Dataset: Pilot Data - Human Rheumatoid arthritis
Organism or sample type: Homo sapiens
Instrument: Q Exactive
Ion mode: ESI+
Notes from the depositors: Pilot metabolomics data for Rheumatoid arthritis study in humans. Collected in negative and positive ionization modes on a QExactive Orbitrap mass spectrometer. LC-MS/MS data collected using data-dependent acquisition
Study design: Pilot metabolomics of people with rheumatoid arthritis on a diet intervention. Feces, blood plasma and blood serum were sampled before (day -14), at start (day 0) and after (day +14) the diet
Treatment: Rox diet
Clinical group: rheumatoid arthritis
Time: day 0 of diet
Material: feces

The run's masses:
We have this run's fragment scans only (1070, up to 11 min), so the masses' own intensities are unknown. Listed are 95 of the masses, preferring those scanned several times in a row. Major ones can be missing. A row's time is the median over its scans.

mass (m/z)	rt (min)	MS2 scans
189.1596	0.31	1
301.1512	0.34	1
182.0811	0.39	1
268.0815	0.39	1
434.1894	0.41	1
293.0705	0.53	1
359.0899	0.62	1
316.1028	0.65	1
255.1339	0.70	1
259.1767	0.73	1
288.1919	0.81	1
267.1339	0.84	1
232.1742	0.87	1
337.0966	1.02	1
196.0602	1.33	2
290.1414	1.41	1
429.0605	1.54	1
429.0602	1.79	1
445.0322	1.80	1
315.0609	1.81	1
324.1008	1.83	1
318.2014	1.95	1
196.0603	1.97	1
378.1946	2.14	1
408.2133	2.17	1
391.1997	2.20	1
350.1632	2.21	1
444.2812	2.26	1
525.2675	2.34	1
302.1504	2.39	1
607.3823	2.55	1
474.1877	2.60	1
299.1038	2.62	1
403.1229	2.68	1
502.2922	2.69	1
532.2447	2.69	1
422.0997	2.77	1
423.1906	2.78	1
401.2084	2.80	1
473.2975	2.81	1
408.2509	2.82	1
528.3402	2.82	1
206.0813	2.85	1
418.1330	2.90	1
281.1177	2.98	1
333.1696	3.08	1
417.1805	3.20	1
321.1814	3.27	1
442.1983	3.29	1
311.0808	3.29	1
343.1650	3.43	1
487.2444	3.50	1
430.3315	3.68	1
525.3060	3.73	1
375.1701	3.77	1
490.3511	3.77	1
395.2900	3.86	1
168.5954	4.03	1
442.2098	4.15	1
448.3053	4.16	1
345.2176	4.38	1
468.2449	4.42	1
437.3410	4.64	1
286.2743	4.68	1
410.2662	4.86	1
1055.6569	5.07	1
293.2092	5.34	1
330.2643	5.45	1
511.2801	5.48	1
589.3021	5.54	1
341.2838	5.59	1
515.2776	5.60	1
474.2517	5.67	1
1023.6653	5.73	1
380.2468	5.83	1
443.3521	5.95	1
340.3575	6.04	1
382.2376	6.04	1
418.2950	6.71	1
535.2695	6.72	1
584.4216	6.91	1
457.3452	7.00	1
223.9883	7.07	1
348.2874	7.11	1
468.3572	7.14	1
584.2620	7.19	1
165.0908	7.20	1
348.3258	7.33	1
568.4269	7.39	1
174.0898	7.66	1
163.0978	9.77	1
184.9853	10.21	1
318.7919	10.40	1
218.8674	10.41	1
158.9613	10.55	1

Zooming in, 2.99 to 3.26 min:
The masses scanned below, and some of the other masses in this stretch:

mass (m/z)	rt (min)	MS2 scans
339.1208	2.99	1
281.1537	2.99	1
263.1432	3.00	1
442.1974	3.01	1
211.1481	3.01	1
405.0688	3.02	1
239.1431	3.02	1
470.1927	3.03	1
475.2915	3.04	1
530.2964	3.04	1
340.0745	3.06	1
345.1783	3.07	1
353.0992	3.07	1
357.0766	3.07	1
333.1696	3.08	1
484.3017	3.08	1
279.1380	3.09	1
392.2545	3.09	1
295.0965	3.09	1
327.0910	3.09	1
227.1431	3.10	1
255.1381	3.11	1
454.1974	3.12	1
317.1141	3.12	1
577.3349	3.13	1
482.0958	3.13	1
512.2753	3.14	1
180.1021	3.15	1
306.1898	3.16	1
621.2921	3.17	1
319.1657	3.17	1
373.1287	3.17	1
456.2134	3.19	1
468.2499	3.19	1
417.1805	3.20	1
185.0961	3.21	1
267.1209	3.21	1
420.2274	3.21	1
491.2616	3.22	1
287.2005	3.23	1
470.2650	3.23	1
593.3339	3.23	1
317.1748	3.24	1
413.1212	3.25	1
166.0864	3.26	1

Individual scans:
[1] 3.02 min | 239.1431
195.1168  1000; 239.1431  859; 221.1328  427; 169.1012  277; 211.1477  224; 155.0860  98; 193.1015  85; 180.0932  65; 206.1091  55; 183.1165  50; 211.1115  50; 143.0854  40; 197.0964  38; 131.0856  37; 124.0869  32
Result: Ion formula C17H19O+; adduct and structure open. Estimated probability 0.99.
Peak formulas, by exact mass: 143.0854 C11H11+ (C6H8O lost) | 155.0860 C12H11+ (C5H8O lost) | 169.1012 C13H13+ (C4H6O lost) | 183.1165 C14H15+ (C3H4O lost) | 193.1015 C15H13+ (C2H6O lost) | 195.1168 C15H15+ (C2H4O lost) | 211.1115 C15H15O+ (C2H4 lost) | 211.1477 C16H19+ (CO lost) | 221.1328 C17H17+ (H2O lost) | 239.1431 C17H19O+ precursor

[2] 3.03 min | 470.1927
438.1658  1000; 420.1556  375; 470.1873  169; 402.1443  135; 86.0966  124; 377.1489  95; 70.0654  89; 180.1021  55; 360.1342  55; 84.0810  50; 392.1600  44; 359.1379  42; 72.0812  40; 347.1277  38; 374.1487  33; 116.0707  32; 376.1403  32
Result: Likely formula C24H27N3O7 ([M+H]+, ion C24H28N3O7+). Estimated probability 0.95.
Peak formulas, by exact mass: 70.0654 C4H8N+ | 72.0812 C4H10N+ | 84.0810 C5H10N+ | 86.0966 C5H12N+ | 180.1021 C10H14NO2+ | 359.1379 C22H19N2O3+ | 360.1342 C21H18N3O3+ | 377.1489 C22H21N2O4+ (C2H7NO3 lost) | 392.1600 C22H22N3O4+ (C2H6O3 lost) | 402.1443 C23H20N3O4+ | 420.1556 C23H22N3O5+ | 438.1658 C23H24N3O6+ (CH4O lost) | 470.1873 C24H28N3O7+ precursor

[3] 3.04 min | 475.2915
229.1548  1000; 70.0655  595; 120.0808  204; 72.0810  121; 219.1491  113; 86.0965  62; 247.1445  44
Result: Ion formula C25H39N4O5+; adduct and structure open. Estimated probability 1.00. Class: Polypeptides.
Peak formulas, by exact mass: 70.0655 C4H8N+ | 72.0810 C4H10N+ | 86.0965 C5H12N+ | 120.0808 C8H10N+ | 219.1491 C13H19N2O+ | 229.1548 C11H21N2O3+ | 247.1445 C14H19N2O2+

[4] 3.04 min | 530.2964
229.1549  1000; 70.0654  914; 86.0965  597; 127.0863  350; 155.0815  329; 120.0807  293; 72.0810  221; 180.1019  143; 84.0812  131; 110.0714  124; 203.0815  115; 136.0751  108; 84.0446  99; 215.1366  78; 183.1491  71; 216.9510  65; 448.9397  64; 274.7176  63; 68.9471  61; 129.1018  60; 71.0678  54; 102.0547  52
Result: Tentatively CCC(C)C(NC(=O)C1CCCN1C(=O)CNC(=O)C1CCCN1C(=O)C(N)Cc1ccccc1)C(=O)O or a related isomer (C27H39N5O6, [M+H]+). Estimated probability 0.52. Class: Polypeptides.
Peak formulas, by exact mass: 70.0654 C4H8N+ | 72.0810 C4H10N+ | 84.0446 C4H6NO+ | 84.0812 C5H10N+ | 86.0965 C5H12N+ | 102.0547 C4H8NO2+ | 110.0714 C5H8N3+ | 120.0807 C8H10N+ | 127.0863 C6H11N2O+ | 129.1018 C6H13N2O+ | 136.0751 C8H10NO+ | 155.0815 C7H11N2O2+ | 180.1019 C10H14NO2+ | 183.1491 C10H19N2O+ | 203.0815 C11H11N2O2+ | 229.1549 C11H21N2O3+
Candidates for C27H39N5O6 [M+H]+, with the chance of each: CCC(C)C(NC(=O)C1CCCN1C(=O)CNC(=O)C1CCCN1C(=O)C(N)Cc1ccccc1)C(=O)O (0.40) | CC(C)CC(NC(=O)C1CCCN1C(=O)CNC(=O)C1CCCN1C(=O)C(N)Cc1ccccc1)C(=O)O (in silico) (0.04) | not listed (0.56)

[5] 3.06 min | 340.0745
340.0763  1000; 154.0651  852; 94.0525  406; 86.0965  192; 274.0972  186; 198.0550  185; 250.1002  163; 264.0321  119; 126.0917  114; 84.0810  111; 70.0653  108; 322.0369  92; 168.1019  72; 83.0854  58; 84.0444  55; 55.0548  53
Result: Likely formula C17H13N3O3S ([M+H]+, ion C17H14N3O3S+). Estimated probability 0.92.
Peak formulas, by exact mass: 55.0548 C4H7+ | 84.0444 C4H6NO+ | 94.0525 C5H6N2+• | 198.0550 C12H8NO2+ (C5H6N2OS lost) | 274.0972 C17H12N3O+ (H2O2S lost) | 340.0763 C17H14N3O3S+ precursor
Candidates for C17H13N3O3S [M+H]+, with the chance of each: 1-methyl-2-oxo-N-(2-pyridinyl)-6-benzo[cd]indolesulfonamide, CN1C(=O)c2cccc3c(S(=O)(=O)Nc4ccccn4)ccc1c23 (0.46) | not listed (0.54)

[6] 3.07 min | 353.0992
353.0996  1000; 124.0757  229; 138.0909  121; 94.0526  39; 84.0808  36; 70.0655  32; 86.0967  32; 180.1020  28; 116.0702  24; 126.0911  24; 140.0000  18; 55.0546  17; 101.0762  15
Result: Small ions: 126.0911 C7H12NO+, 124.0757 C7H10NO+, 116.0702 C5H10NO2+, 86.0967 C5H12N+, 84.0808 C5H10N+, 70.0655 C4H8N+, 55.0546 C4H7+. Commonly read as 84.0808 (lysine or pipecolate immonium), though other structures fit.

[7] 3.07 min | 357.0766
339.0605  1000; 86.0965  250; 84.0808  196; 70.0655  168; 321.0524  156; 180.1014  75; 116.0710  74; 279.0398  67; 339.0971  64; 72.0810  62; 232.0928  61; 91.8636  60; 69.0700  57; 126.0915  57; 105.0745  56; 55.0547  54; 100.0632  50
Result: Small ions: 126.0915 C7H12NO+, 116.0710 C5H10NO2+, 86.0965 C5H12N+, 84.0808 C5H10N+, 72.0810 C4H10N+, 70.0655 C4H8N+, 69.0700 C5H9+, 55.0547 C4H7+. Commonly read as 86.0965 (leucine or isoleucine immonium), 84.0808 (lysine or pipecolate immonium), 70.0655 (proline immonium), though other structures fit.

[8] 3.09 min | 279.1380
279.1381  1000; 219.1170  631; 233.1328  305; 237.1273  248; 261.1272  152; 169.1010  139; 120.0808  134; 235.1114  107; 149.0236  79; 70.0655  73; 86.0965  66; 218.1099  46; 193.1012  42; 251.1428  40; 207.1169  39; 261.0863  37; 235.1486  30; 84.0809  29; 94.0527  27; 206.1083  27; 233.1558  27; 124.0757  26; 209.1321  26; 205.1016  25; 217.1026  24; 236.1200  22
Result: Level 4: C19H19O2+.
Peak formulas, by exact mass: 169.1010 C13H13+ (C6H6O2 lost) | 193.1012 C15H13+ (C4H6O2 lost) | 207.1169 C16H15+ (C3H4O2 lost) | 209.1321 C16H17+ (C3H2O2 lost) | 219.1170 C17H15+ (C2H4O2 lost) | 233.1328 C18H17+ (CH2O2 lost) | 235.1114 C17H15O+ (C2H4O lost) | 235.1486 C18H19+ (CO2 lost) | 237.1273 C17H17O+ (C2H2O lost) | 251.1428 C18H19O+ (CO lost) | 261.1272 C19H17O+ (H2O lost) | 279.1381 C19H19O2+ precursor

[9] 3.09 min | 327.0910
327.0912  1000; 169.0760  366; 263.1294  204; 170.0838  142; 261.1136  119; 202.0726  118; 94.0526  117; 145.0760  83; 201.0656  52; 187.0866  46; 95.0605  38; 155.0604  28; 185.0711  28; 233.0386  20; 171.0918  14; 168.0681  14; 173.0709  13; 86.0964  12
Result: Likely formula C16H14N4O2S ([M+H]+, ion C16H15N4O2S+). Estimated probability 0.94.
Peak formulas, by exact mass: 94.0526 C5H6N2+• | 95.0605 C5H7N2+ | 145.0760 C9H9N2+ (C7H6N2O2S lost) | 170.0838 C11H10N2+• | 185.0711 C11H9N2O+ (C5H6N2OS lost) | 187.0866 C11H11N2O+ (C5H4N2OS lost) | 201.0656 C11H9N2O2+ (C5H6N2S lost) | 233.0386 C11H9N2O2S+ (C5H6N2 lost) | 261.1136 C16H13N4+ (H2O2S lost) | 263.1294 C16H15N4+ (O2S lost) | 327.0912 C16H15N4O2S+ precursor

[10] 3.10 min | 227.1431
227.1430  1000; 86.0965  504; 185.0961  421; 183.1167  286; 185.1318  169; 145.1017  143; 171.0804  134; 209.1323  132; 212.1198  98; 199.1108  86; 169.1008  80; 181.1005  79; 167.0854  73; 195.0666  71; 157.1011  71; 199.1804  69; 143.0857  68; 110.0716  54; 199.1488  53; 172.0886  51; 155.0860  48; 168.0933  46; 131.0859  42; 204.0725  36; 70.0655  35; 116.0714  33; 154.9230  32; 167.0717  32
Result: Losses from the precursor: H2O to 209.1323, C2H2O to 185.1318, C3H6 to 185.0961, C4H8 to 171.0804. Small ions: 169.1008 C13H13+, 157.1011 C12H13+, 155.0860 C12H11+, 145.1017 C11H13+, 143.0857 C11H11+, 131.0859 C10H11+.

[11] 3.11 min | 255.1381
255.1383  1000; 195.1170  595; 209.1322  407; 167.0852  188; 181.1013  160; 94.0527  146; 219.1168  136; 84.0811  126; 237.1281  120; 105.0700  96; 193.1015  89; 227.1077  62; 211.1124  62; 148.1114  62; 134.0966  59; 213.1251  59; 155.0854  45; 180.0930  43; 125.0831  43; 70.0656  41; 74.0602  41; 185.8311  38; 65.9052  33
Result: The ion is best explained as C17H19O2+.
Peak formulas, by exact mass: 105.0700 C8H9+ (C9H10O2 lost) | 155.0854 C12H11+ (C5H8O2 lost) | 167.0852 C13H11+ (C4H8O2 lost) | 181.1013 C14H13+ (C3H6O2 lost) | 193.1015 C15H13+ (C2H6O2 lost) | 195.1170 C15H15+ (C2H4O2 lost) | 209.1322 C16H17+ (CH2O2 lost) | 211.1124 C15H15O+ (C2H4O lost) | 219.1168 C17H15+ (2 H2O lost) | 237.1281 C17H17O+ (H2O lost) | 255.1383 C17H19O2+ precursor

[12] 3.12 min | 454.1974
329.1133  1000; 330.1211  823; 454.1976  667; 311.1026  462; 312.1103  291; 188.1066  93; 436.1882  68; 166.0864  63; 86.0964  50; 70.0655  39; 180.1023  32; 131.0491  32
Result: Ion C24H28N3O6+; neutral C24H27N3O6, RDBE 13; structure open.
Peak formulas, by exact mass: 86.0964 C5H12N+ | 166.0864 C9H12NO2+ | 188.1066 C12H14NO+ | 311.1026 C17H15N2O4+ (C7H13NO2 lost) | 312.1103 C17H16N2O4+• | 329.1133 C17H17N2O5+ (C7H11NO lost) | 330.1211 C17H18N2O5+• | 436.1882 C24H26N3O5+ (H2O lost) | 454.1976 C24H28N3O6+ precursor

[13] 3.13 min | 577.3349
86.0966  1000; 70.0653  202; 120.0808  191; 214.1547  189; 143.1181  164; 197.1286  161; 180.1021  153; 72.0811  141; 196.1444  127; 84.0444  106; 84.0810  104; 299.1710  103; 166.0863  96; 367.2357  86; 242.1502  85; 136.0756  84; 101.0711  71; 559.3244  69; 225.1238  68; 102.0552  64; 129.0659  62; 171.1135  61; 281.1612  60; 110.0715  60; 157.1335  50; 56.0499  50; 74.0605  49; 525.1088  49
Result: Tentatively CCC(C)C(NC(=O)C(N)CCC(N)=O)C(=O)NCC(=O)NC(CC(C)C)C(=O)NC(Cc1ccccc1)C(=O)O or a related isomer (C28H44N6O7, [M+H]+). Estimated probability 0.52.
Peak formulas, by exact mass: 56.0499 C3H6N+ | 70.0653 C4H8N+ | 72.0811 C4H10N+ | 74.0605 C3H8NO+ | 84.0444 C4H6NO+ | 84.0810 C5H10N+ | 86.0966 C5H12N+ | 101.0711 C4H9N2O+ | 102.0552 C4H8NO2+ | 110.0715 C5H8N3+ | 120.0808 C8H10N+ | 129.0659 C5H9N2O2+ | 136.0756 C8H10NO+ | 143.1181 C7H15N2O+ | 157.1335 C8H17N2O+ | 166.0863 C9H12NO2+ | 171.1135 C8H15N2O2+ | 180.1021 C10H14NO2+ | 196.1444 C10H18N3O+ | 197.1286 C10H17N2O2+ | 214.1547 C10H20N3O2+ | 225.1238 C11H17N2O3+ | 242.1502 C11H20N3O3+ | 281.1612 C13H21N4O3+ | 299.1710 C13H23N4O4+ | 559.3244 C28H43N6O6+ (H2O lost)

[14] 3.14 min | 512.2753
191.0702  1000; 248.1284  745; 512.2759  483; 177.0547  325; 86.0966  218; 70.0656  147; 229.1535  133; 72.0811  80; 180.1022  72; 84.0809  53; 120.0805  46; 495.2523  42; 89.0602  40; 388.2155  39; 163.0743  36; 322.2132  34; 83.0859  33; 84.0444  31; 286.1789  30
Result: Ion formula C28H38N3O6+; adduct and structure open. Estimated probability 1.00.
Peak formulas, by exact mass: 70.0656 C4H8N+ | 72.0811 C4H10N+ | 84.0809 C5H10N+ | 86.0966 C5H12N+ | 120.0805 C8H10N+ | 177.0547 C10H9O3+ | 180.1022 C10H14NO2+ | 191.0702 C11H11O3+ | 248.1284 C14H18NO3+ | 512.2759 C28H38N3O6+ precursor

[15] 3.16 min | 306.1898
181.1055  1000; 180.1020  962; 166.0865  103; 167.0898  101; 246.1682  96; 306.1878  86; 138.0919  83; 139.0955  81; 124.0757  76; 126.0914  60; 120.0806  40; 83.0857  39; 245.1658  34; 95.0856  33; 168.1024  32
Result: Small ions: 138.0919 C8H12NO+, 126.0914 C7H12NO+, 124.0757 C7H10NO+.

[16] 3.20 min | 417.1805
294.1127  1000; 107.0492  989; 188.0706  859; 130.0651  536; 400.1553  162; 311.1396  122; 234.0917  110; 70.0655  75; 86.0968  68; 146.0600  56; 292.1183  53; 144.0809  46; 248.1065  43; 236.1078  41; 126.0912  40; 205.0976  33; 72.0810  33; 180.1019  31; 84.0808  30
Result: Likely formula C25H24N2O4 ([M+H]+, ion C25H25N2O4+). Estimated probability 0.97.
Peak formulas, by exact mass: 70.0655 C4H8N+ | 86.0968 C5H12N+ | 107.0492 C7H7O+ | 130.0651 C9H8N+ | 144.0809 C10H10N+ | 146.0600 C9H8NO+ | 188.0706 C11H10NO2+ | 234.0917 C16H12NO+ (C9H13NO3 lost) | 236.1078 C16H14NO+ (C9H11NO3 lost) | 248.1065 C17H14NO+ (C8H11NO3 lost) | 294.1127 C18H16NO3+ (C7H9NO lost) | 311.1396 C18H19N2O3+ (C7H6O lost) | 400.1553 C25H22NO4+ (NH3 lost)

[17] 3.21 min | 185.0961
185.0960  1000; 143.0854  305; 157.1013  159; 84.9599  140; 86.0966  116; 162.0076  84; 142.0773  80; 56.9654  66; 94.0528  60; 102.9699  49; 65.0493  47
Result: Losses from the precursor: CO to 157.1013, C2H2O to 143.0854. Small ions: 157.1013 C12H13+, 143.0854 C11H11+.

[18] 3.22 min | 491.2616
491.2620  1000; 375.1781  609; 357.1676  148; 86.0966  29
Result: Likely formula C25H40O8 ([M+Na]+, ion C25H40NaO8+). Estimated probability 0.95.
Peak formulas, by exact mass: 357.1676 C19H26NaO5+ (C6H14O3 lost) | 375.1781 C19H28NaO6+ (C6H12O2 lost) | 491.2620 C25H40NaO8+ precursor

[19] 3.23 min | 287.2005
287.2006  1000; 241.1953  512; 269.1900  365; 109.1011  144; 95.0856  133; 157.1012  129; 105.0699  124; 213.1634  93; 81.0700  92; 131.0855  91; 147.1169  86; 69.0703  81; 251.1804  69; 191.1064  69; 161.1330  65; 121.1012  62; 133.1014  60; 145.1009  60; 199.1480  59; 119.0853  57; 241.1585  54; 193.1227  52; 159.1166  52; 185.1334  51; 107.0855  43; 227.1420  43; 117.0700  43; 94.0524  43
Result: Ion formula C19H27O2+; adduct and structure open. Estimated probability 1.00.
Peak formulas, by exact mass: 69.0703 C5H9+ | 81.0700 C6H9+ | 95.0856 C7H11+ (C12H16O2 lost) | 105.0699 C8H9+ (C11H18O2 lost) | 107.0855 C8H11+ (C11H16O2 lost) | 109.1011 C8H13+ (C11H14O2 lost) | 117.0700 C9H9+ (C10H18O2 lost) | 119.0853 C9H11+ (C10H16O2 lost) | 121.1012 C9H13+ (C10H14O2 lost) | 131.0855 C10H11+ (C9H16O2 lost) | 133.1014 C10H13+ (C9H14O2 lost) | 145.1009 C11H13+ (C8H14O2 lost) | 147.1169 C11H15+ (C8H12O2 lost) | 157.1012 C12H13+ (C7H14O2 lost) | 159.1166 C12H15+ (C7H12O2 lost) | 161.1330 C12H17+ (C7H10O2 lost) | 185.1334 C14H17+ (C5H10O2 lost) | 191.1064 C12H15O2+ (C7H12 lost) | 193.1227 C12H17O2+ (C7H10 lost) | 199.1480 C15H19+ (C4H8O2 lost) | 213.1634 C16H21+ (C3H6O2 lost) | 241.1585 C17H21O+ (C2H6O lost) | 241.1953 C18H25+ (CH2O2 lost) | 251.1804 C19H23+ (2 H2O lost) | 269.1900 C19H25O+ (H2O lost) | 287.2006 C19H27O2+ precursor

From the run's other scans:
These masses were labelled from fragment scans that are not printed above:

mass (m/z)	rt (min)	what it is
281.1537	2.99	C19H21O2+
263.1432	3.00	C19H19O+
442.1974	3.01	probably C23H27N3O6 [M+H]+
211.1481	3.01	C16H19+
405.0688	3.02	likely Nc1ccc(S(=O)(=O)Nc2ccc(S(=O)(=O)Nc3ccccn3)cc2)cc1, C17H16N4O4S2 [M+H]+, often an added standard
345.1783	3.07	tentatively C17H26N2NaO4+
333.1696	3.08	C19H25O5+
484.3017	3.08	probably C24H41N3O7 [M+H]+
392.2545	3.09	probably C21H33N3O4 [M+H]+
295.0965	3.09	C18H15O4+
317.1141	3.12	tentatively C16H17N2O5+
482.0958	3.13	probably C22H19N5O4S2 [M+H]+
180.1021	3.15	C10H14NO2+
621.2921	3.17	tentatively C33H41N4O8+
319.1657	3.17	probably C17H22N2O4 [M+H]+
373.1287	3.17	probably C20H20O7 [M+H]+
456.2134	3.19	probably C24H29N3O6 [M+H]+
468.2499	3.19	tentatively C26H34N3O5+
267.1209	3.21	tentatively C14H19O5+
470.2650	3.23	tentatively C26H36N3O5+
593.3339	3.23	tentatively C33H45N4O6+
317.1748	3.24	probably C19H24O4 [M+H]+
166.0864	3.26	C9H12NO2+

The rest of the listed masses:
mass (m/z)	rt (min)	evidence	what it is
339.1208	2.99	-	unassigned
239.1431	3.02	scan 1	C17H19O+
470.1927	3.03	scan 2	probably C24H27N3O7 [M+H]+
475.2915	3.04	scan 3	C25H39N4O5+
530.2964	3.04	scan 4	tentatively CCC(C)C(NC(=O)C1CCCN1C(=O)CNC(=O)C1CCCN1C(=O)C(N)Cc1ccccc1)C(=O)O or an isomer, C27H39N5O6 [M+H]+
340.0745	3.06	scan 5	probably C17H13N3O3S [M+H]+
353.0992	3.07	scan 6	unassigned
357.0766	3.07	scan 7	unassigned
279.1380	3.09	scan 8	C19H19O2+
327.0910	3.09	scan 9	probably C16H14N4O2S [M+H]+
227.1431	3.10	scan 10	unassigned
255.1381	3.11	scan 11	C17H19O2+
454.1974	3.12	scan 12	C24H28N3O6+
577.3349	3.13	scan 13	tentatively CCC(C)C(NC(=O)C(N)CCC(N)=O)C(=O)NCC(=O)NC(CC(C)C)C(=O)NC(Cc1ccccc1)C(=O)O or an isomer, C28H44N6O7 [M+H]+
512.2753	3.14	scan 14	C28H38N3O6+
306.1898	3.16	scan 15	unassigned
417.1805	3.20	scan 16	probably C25H24N2O4 [M+H]+
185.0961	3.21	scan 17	unassigned
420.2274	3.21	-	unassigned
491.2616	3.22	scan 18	probably C25H40O8 [M+Na]+
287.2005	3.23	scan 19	C19H27O2+
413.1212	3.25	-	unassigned